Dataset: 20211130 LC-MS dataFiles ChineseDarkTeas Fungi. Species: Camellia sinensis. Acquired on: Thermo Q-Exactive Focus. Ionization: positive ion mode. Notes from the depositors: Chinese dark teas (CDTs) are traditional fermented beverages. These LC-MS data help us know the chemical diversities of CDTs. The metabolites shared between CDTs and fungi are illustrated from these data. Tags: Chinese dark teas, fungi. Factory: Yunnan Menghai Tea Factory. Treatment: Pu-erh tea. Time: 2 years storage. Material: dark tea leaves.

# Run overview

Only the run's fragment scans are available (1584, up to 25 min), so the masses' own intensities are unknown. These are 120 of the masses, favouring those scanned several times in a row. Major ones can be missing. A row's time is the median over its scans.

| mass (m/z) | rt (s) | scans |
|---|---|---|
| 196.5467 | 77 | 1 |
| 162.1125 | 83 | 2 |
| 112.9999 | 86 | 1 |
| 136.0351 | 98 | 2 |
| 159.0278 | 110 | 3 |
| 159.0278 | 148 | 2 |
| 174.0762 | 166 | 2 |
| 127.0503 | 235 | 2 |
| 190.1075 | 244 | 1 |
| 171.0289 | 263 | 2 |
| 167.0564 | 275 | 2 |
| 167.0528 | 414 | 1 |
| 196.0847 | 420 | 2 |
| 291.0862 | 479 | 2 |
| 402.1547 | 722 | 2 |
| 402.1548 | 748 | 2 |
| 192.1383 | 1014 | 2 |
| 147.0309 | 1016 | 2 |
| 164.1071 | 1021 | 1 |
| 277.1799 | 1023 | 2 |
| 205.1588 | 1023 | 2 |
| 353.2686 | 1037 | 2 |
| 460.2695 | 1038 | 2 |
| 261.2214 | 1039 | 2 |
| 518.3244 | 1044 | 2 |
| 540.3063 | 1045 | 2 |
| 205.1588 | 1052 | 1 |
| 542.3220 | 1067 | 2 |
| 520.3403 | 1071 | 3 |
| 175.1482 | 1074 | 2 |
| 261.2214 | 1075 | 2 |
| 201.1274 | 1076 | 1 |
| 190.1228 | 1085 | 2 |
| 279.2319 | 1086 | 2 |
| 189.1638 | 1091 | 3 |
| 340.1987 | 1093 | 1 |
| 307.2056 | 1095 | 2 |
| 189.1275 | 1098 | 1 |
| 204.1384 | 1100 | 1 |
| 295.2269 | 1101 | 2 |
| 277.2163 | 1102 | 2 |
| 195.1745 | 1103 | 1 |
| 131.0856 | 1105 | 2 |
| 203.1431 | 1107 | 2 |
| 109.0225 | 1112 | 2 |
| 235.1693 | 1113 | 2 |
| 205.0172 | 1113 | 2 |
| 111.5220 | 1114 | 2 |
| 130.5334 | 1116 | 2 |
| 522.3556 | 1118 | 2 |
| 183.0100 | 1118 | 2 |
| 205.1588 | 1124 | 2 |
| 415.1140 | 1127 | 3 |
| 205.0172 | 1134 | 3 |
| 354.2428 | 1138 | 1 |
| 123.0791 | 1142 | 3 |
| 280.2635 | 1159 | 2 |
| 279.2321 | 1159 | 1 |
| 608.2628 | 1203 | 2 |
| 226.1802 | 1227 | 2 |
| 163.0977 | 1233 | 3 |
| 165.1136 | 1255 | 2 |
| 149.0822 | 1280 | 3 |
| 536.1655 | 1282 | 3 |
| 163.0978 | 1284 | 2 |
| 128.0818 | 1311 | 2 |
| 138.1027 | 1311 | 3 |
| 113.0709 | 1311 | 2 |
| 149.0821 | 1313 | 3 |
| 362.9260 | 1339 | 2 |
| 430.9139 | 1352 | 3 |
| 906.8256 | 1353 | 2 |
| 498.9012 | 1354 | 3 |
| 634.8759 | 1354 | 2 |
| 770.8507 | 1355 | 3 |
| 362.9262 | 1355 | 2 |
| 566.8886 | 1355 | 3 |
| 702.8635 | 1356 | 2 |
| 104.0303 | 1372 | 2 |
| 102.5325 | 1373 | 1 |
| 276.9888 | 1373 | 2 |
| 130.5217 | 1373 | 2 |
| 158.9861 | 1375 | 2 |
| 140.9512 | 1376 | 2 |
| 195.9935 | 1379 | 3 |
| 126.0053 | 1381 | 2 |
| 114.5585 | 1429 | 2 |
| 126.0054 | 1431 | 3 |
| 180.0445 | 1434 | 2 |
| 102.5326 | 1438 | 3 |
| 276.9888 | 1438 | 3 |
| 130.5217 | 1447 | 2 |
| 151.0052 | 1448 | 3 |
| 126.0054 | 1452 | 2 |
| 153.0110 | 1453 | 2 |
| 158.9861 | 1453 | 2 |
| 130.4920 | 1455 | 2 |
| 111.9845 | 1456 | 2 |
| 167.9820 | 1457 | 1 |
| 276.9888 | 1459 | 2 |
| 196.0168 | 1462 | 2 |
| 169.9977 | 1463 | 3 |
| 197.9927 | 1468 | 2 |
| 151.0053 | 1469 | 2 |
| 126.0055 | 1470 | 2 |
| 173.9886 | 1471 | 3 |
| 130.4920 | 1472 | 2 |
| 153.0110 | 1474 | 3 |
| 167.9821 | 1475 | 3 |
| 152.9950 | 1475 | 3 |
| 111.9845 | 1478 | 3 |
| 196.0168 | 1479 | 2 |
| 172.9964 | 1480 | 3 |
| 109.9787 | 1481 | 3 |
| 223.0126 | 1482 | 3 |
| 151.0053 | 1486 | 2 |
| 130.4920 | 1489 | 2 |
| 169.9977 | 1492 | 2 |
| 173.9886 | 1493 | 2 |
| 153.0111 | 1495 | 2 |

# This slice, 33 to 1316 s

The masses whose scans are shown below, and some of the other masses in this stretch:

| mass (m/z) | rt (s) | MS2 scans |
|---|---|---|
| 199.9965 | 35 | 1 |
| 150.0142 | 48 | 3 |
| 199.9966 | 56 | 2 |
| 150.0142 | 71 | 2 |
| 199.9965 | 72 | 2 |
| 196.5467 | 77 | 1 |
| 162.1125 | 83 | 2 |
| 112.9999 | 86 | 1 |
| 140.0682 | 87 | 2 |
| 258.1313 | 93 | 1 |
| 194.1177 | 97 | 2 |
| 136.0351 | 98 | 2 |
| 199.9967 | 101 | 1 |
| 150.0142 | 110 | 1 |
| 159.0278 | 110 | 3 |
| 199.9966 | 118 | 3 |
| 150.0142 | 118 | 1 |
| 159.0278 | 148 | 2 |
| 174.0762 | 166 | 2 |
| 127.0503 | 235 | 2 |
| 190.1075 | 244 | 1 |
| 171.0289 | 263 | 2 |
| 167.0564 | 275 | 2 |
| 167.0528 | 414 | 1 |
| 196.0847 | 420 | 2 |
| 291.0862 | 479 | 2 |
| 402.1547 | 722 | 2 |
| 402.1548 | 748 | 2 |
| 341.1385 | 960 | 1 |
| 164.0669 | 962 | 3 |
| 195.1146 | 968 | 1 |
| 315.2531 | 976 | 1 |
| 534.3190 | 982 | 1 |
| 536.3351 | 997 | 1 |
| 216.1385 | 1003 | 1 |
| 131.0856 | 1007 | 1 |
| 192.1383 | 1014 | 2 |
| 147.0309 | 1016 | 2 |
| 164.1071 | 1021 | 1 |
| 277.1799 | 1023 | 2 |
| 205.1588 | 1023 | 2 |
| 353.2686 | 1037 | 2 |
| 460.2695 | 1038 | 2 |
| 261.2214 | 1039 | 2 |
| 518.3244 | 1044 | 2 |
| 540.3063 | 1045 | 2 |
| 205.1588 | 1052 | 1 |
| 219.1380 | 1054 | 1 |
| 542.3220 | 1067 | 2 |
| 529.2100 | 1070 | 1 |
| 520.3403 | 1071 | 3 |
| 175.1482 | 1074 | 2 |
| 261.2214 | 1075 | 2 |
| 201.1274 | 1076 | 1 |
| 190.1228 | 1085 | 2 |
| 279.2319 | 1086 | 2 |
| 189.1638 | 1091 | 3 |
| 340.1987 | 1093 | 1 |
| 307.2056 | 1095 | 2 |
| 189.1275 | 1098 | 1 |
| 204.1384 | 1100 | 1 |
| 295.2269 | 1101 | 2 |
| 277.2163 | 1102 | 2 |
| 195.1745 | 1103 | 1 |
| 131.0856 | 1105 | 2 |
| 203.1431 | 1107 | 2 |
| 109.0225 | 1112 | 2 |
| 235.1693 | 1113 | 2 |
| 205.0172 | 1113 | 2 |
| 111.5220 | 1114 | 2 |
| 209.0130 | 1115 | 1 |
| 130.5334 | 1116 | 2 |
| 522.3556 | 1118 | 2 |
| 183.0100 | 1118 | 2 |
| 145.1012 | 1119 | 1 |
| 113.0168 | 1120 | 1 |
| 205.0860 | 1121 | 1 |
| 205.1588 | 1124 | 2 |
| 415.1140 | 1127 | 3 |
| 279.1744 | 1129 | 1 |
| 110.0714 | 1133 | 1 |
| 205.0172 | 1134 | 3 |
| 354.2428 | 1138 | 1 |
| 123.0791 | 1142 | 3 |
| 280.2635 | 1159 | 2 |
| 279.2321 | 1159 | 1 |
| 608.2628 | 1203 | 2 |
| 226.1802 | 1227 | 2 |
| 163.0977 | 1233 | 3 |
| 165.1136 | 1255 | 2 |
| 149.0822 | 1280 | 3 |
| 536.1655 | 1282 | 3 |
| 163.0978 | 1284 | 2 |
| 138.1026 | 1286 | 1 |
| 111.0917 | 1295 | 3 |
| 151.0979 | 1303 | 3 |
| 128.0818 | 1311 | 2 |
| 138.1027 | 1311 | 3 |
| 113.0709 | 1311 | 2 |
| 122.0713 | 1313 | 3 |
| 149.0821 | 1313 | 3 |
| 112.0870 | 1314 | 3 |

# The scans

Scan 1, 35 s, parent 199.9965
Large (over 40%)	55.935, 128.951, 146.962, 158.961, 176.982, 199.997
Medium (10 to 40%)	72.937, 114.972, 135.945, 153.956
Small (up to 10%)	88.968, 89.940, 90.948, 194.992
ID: Reads as inorganic or metal-containing ion. Estimated probability 0.80.

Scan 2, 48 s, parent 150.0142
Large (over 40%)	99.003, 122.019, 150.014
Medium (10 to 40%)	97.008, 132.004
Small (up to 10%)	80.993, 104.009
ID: Neutral losses: H2O to 132.004, CO to 122.019.

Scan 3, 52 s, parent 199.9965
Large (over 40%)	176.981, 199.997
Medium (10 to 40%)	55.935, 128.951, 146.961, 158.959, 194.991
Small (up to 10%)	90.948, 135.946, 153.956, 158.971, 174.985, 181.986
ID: Reads as inorganic or metal-containing ion. Estimated probability 0.80.

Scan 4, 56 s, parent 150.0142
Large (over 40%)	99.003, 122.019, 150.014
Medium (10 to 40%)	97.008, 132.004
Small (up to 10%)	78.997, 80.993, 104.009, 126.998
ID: Neutral losses: H2O to 132.004, CO to 122.019.

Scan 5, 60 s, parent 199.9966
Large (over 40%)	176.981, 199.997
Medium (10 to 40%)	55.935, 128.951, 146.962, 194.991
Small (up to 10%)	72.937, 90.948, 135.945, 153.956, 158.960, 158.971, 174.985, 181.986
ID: Reads as inorganic or metal-containing ion. Estimated probability 0.80.

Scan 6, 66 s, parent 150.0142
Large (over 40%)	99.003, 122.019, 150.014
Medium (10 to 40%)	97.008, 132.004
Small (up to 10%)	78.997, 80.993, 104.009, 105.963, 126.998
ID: Neutral losses: H2O to 132.004, CO to 122.019.

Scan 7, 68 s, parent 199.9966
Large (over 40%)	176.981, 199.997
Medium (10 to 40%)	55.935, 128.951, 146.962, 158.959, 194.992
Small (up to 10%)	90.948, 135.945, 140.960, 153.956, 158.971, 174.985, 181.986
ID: Reads as inorganic or metal-containing ion. Estimated probability 0.80.

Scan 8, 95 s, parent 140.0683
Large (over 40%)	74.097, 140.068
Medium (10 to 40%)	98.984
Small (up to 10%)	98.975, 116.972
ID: Tentative composition C5H11NNaO2+. May be an in-source fragment.

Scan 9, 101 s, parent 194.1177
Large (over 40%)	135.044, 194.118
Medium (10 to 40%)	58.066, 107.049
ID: [M]+ of C11H16NO2; a weak lead is (4-carboxyphenyl)methyl-trimethylazanium, C[N+](C)(C)Cc1ccc(C(=O)O)cc1 or something close to it. Estimated probability 0.52.
Candidates for C11H16NO2 [M]+, with the chance of each:
  (4-carboxyphenyl)methyl-trimethylazanium, C[N+](C)(C)Cc1ccc(C(=O)O)cc1 (0.35)
  (3-carboxyphenyl)methyl-trimethylazanium, C[N+](C)(C)Cc1cccc(C(=O)O)c1 (0.06)
  something else (0.59)
Fragment ions:
  58.066 C3H8N+
  107.049 C7H7O+
  135.044 C8H7O2+
  194.118 precursor

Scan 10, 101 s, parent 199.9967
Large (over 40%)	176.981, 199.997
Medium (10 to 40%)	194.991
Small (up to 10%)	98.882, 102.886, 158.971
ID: Reads as inorganic or metal-containing ion. Estimated probability 0.65.

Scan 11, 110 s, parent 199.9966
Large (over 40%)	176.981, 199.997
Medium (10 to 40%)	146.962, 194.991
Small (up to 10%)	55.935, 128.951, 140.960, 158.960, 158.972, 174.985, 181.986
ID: Reads as inorganic or metal-containing ion. Estimated probability 0.80.

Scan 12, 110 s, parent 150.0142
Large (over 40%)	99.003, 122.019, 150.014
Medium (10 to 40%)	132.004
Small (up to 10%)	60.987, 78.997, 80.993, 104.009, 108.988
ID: Neutral losses: H2O to 132.004, CO to 122.019.

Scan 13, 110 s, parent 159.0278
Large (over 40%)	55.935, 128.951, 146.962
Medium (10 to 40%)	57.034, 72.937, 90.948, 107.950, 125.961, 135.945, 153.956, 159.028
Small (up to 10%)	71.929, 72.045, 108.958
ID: Reads as inorganic or metal-containing ion. Estimated probability 0.80.

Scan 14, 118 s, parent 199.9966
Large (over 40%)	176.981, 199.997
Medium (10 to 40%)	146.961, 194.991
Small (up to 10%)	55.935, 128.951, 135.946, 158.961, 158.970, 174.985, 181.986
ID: Reads as inorganic or metal-containing ion. Estimated probability 0.80.

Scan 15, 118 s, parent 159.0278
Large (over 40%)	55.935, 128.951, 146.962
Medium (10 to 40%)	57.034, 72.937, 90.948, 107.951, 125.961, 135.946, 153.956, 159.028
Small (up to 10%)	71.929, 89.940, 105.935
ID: Reads as inorganic or metal-containing ion. Estimated probability 0.80.

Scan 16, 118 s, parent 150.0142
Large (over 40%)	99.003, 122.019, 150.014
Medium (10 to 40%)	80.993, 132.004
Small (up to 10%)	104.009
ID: Neutral losses: H2O to 132.004, CO to 122.019.

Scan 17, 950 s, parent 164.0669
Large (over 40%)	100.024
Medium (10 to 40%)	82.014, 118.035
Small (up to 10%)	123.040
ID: Likely magnesium adduct ion: MgC6H10N3O+. Estimated probability 0.56.

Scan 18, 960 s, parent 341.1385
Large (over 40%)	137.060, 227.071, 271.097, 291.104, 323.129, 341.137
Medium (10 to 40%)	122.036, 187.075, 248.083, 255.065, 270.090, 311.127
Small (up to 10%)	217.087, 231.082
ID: The ion is C20H21O5+. A better scan would help confirm this. Estimated probability 0.98.
Fragment ions:
  122.036 C7H6O2+•
  137.060 C8H9O2+
  187.075 C12H11O2+
  217.087 C13H13O3+
  227.071 C14H11O3+
  231.082 C17H11O+
  248.083 C17H12O2+•
  255.065 C15H11O4+
  270.090 C16H14O4+•
  271.097 C16H15O4+
  323.129 C20H19O4+
  341.137 precursor

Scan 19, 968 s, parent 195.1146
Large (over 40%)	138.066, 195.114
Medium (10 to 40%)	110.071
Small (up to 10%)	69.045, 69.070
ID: Fragments with one fitting formula: 69.045 C3H5N2+.

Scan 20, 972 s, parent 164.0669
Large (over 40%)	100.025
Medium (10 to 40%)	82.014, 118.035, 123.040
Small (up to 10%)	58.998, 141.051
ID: Likely magnesium adduct ion: MgC6H10N3O+. Estimated probability 0.56.

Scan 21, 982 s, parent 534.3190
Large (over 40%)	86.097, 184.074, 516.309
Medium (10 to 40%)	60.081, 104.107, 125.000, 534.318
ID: Probably PC 18:2, C26H48NO8P, as [M+H]+. Estimated probability 0.76.
Fragment ions:
  60.081 C3H10N+
  86.097 C5H12N+
  104.107 C5H14NO+
  125.000 C2H6O4P+
  184.074 C5H15NO4P+
  516.309 C26H47NO7P+
  534.318 precursor

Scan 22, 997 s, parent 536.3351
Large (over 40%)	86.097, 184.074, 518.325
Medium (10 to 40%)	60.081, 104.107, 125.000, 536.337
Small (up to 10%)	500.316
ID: A weak lead: LPC 18:2;O, C26H50NO8P, [M+H]+. Estimated probability 0.91.
Fragment ions:
  60.081 C3H10N+
  86.097 C5H12N+
  104.107 C5H14NO+
  125.000 C2H6O4P+
  184.074 C5H15NO4P+
  518.325 C26H49NO7P+
  536.337 precursor

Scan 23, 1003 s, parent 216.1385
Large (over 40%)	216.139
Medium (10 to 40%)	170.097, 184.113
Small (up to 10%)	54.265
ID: Ion C14H18NO+, likely [M+H]+ of C14H17NO; structure open. Estimated probability 0.84.
Fragment ions:
  170.097 C12H12N+
  184.113 C13H14N+
  216.139 precursor

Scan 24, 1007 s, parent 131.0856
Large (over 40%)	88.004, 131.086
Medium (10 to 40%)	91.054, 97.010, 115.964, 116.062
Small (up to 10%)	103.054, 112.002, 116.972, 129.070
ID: Tentative composition C10H11+.

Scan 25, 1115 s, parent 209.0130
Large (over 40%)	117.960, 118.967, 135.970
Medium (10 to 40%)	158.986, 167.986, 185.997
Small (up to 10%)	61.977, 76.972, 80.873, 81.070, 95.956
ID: Reads as inorganic or metal-containing ion. Estimated probability 0.80.

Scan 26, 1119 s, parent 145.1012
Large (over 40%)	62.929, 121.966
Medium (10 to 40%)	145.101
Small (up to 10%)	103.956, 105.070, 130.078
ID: The ion is C11H13+. May be an in-source fragment. Much of the strong signal is not assigned to this ion.

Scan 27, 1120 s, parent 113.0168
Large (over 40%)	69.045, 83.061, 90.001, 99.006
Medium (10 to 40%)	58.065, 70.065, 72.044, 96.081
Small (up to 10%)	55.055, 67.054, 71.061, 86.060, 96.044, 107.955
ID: No confident match or formula.

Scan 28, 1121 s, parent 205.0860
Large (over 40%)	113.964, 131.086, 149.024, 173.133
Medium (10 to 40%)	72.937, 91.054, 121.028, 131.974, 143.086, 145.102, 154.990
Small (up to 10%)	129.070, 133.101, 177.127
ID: Tentative composition C12H13O3+. Estimated probability 0.65.
Candidates, with the chance of each:
  c1ccc(C2OC2CC23CC(O2)O3)cc1 as [M+H]+ (0.08)
  Monobutyl phthalate, CCCCOC(=O)c1ccccc1C(=O)O as [M+H-H2O]+ (0.07)
  something else (0.85)
Fragment ions:
  91.054 C7H7+
  121.028 C7H5O2+
  129.070 C10H9+
  131.086 C10H11+
  133.101 C10H13+
  143.086 C11H11+
  149.024 C8H5O3+

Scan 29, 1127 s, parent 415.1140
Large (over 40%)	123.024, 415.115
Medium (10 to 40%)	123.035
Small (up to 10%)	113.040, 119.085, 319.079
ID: Ion C26H17F2O3+, likely [M+H]+ of C26H16F2O3; structure open. Estimated probability 0.82. Likely class: Benzene and substituted derivatives.
Candidates for C26H16F2O3 [M+H]+, with the chance of each:
  O=C(c1ccc(F)cc1)c1ccc(Oc2ccc(C(=O)c3ccc(F)cc3)cc2)cc1 (0.49)
  O=C(c1ccc(Oc2ccc(C(=O)c3cccc(F)c3)cc2)cc1)c1cccc(F)c1 (0.05)
  something else (0.46)
Fragment ions:
  113.040 C6H6FO+
  123.024 C7H4FO+
  415.115 precursor

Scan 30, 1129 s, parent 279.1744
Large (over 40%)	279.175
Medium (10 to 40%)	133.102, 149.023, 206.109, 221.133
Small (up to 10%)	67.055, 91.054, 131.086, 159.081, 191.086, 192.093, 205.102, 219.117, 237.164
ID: The ion is C20H23O+. May be an in-source fragment. Estimated probability 0.94.
Fragment ions:
  67.055 C5H7+
  91.054 C7H7+
  131.086 C10H11+
  133.102 C10H13+
  159.081 C11H11O+
  191.086 C15H11+
  192.093 C15H12+•
  205.102 C16H13+
  206.109 C16H14+•
  219.117 C17H15+
  221.133 C17H17+
  237.164 C18H21+
  279.175 precursor

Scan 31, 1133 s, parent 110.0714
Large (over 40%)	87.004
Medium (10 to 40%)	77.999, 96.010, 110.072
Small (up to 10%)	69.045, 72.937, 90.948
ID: Tentative composition C5H8N3+. A better scan would help confirm this. Much of the strong signal is not assigned to this ion.

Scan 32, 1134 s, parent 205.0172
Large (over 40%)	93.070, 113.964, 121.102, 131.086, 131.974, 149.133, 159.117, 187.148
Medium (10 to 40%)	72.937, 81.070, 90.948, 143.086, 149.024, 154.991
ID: Likely iron adduct ion: FeC7H9N4+. A better scan would help confirm this. Estimated probability 0.70.

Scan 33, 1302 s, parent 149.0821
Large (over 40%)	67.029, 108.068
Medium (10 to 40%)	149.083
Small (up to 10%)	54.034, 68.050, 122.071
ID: The ion is C7H9N4+. Estimated probability 1.00.
Fragment ions:
  54.034 C3H4N+
  67.029 C3H3N2+
  68.050 C4H6N+
  108.068 C6H8N2+•
  122.071 C6H8N3+
  149.083 precursor

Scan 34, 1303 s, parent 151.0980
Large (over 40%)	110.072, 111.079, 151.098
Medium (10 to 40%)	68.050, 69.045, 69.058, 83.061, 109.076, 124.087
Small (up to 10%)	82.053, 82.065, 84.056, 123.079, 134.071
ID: The ion is C7H11N4+. Estimated probability 0.99.
Fragment ions:
  68.050 C4H6N+
  69.045 C3H5N2+
  82.065 C5H8N+
  83.061 C4H7N2+
  84.056 C3H6N3+
  109.076 C6H9N2+
  110.072 C5H8N3+
  124.087 C6H10N3+
  134.071 C7H8N3+
  151.098 precursor

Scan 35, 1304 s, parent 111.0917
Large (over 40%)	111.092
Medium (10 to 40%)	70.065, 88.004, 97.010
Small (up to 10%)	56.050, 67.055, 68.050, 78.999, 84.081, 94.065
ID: The ion is C6H11N2+. Estimated probability 1.00.
Fragment ions:
  56.050 C3H6N+
  67.055 C5H7+
  68.050 C4H6N+
  70.065 C4H8N+
  84.081 C5H10N+
  94.065 C6H8N+
  111.092 precursor

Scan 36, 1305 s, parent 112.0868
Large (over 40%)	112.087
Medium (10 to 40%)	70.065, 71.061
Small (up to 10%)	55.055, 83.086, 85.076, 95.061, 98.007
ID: The ion is C5H10N3+. Estimated probability 1.00.
Fragment ions:
  55.055 C4H7+
  70.065 C4H8N+
  71.061 C3H7N2+
  85.076 C4H9N2+
  95.061 C5H7N2+
  112.087 precursor

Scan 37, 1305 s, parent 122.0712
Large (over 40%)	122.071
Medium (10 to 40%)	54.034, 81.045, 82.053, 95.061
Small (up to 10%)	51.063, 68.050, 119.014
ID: The ion is C6H8N3+. Estimated probability 1.00.
Fragment ions:
  54.034 C3H4N+
  68.050 C4H6N+
  81.045 C4H5N2+
  95.061 C5H7N2+
  122.071 precursor

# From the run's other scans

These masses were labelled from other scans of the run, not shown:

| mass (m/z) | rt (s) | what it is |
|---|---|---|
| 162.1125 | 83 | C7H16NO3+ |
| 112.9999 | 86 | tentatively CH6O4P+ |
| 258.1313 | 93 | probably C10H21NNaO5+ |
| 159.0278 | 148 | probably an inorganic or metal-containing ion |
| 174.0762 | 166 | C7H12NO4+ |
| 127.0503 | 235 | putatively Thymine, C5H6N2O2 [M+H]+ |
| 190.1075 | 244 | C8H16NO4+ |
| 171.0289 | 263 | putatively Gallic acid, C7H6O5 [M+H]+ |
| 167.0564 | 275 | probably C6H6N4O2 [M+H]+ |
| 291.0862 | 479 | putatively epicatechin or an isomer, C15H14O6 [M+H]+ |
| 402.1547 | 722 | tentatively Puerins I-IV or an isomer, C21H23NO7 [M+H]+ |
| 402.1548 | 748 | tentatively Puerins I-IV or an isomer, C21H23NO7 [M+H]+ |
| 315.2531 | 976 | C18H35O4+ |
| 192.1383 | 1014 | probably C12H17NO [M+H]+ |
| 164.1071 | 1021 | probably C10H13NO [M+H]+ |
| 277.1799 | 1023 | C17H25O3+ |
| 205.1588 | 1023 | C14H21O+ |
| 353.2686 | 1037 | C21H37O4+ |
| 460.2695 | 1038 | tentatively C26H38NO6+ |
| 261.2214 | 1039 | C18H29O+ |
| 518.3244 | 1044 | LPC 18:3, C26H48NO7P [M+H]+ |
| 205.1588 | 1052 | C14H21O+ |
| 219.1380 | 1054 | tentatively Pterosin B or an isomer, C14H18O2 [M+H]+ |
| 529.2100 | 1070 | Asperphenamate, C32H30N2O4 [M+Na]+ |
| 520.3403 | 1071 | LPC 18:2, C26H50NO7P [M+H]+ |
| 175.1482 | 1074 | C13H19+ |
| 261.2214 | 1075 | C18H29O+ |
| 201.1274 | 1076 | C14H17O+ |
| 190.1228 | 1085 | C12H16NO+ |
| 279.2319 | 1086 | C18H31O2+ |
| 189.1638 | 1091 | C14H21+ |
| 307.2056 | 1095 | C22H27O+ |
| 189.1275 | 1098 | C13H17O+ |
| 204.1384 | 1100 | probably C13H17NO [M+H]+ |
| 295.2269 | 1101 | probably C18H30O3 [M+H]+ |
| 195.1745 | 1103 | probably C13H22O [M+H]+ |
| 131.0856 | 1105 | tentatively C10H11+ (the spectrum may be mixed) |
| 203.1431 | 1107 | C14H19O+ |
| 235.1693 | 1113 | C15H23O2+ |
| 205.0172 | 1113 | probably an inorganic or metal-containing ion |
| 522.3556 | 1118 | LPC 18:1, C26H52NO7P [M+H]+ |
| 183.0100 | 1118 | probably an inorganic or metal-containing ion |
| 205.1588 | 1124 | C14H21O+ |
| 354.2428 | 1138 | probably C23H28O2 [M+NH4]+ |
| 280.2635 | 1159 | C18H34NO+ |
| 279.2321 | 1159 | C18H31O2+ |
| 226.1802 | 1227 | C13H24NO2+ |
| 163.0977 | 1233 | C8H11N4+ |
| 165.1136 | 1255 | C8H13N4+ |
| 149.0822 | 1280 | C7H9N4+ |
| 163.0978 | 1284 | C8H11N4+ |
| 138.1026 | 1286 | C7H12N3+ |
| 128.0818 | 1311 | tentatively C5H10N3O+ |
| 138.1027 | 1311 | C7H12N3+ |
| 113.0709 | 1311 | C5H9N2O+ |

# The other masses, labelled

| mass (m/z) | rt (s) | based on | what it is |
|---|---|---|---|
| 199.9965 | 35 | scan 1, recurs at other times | probably an inorganic or metal-containing ion (perhaps background, or a peak's tail) |
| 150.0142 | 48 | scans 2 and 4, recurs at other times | not assigned (perhaps background, or a peak's tail) |
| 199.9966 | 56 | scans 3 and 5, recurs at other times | probably an inorganic or metal-containing ion (perhaps background, or a peak's tail) |
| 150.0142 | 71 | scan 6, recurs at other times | not assigned (perhaps background, or a peak's tail) |
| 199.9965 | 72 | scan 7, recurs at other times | probably an inorganic or metal-containing ion (perhaps background, or a peak's tail) |
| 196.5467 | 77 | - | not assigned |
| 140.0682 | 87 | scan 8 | tentatively C5H11NNaO2+ |
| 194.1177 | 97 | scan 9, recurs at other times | tentatively (4-carboxyphenyl)methyl-trimethylazanium or an isomer, C11H16NO2 [M]+, usually a lab contaminant (perhaps background, or a peak's tail) |
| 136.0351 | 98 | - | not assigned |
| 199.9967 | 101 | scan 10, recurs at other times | probably an inorganic or metal-containing ion (perhaps background, or a peak's tail) |
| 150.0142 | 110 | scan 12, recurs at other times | not assigned (perhaps background, or a peak's tail) |
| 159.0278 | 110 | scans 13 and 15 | probably an inorganic or metal-containing ion |
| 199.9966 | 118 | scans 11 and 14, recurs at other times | probably an inorganic or metal-containing ion (perhaps background, or a peak's tail) |
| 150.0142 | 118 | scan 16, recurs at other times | not assigned (perhaps background, or a peak's tail) |
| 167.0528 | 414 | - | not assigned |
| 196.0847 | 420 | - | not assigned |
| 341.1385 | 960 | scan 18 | probably C20H21O5+ |
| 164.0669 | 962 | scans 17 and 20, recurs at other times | probably a magnesium adduct ion (perhaps background, or a peak's tail) |
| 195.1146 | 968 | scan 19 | not assigned |
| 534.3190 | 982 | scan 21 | likely PC 18:2, C26H48NO8P [M+H]+ |
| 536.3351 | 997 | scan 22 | tentatively LPC 18:2;O, C26H50NO8P [M+H]+ |
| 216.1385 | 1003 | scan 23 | probably C14H17NO [M+H]+ |
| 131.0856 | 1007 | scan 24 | tentatively C10H11+ |
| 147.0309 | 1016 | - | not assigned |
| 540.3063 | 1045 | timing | probably [M+Na]+ of the molecule that gives 518.3244 (LPC 18:3) |
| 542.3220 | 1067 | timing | probably [M+Na]+ of the molecule that gives 520.3403 (LPC 18:2) |
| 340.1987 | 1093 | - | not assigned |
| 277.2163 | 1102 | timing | probably [M+H-H2O]+ of the molecule that gives 295.2269 (C18H30O3) |
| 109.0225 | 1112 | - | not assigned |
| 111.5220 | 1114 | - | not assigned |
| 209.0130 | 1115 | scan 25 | probably an inorganic or metal-containing ion |
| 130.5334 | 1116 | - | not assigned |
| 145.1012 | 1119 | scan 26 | probably C11H13+ (the spectrum may be mixed) |
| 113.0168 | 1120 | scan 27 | not assigned |
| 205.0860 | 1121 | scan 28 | tentatively C12H13O3+ |
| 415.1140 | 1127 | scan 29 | probably C26H16F2O3 [M+H]+ |
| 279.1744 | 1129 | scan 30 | probably C20H23O+ |
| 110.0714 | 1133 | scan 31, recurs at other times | tentatively C5H8N3+ (the spectrum may be mixed) (perhaps background, or a peak's tail) |
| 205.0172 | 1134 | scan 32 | probably an iron adduct ion |
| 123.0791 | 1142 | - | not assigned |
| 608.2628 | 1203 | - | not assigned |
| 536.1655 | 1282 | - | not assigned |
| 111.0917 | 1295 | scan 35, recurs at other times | C6H11N2+ (perhaps background, or a peak's tail) |
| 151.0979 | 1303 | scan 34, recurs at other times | C7H11N4+ (perhaps background, or a peak's tail) |
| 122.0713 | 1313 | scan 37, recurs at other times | C6H8N3+ (perhaps background, or a peak's tail) |
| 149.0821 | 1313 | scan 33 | C7H9N4+ |
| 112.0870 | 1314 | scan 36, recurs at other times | C5H10N3+ (perhaps background, or a peak's tail) |

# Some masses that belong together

- At 1044 s, 2 masses probably come from one molecule, LPC 18:3 (C26H48NO7P): 518.3244 [M+H]+ and 540.3063 [M+Na]+.
- At 1071 s, 2 masses probably come from one molecule, LPC 18:2 (C26H50NO7P): 520.3403 [M+H]+ and 542.3220 [M+Na]+.
- At 1101 s, 2 masses probably come from one molecule, C18H30O3: 295.2269 [M+H]+ and 277.2163 [M+H-H2O]+.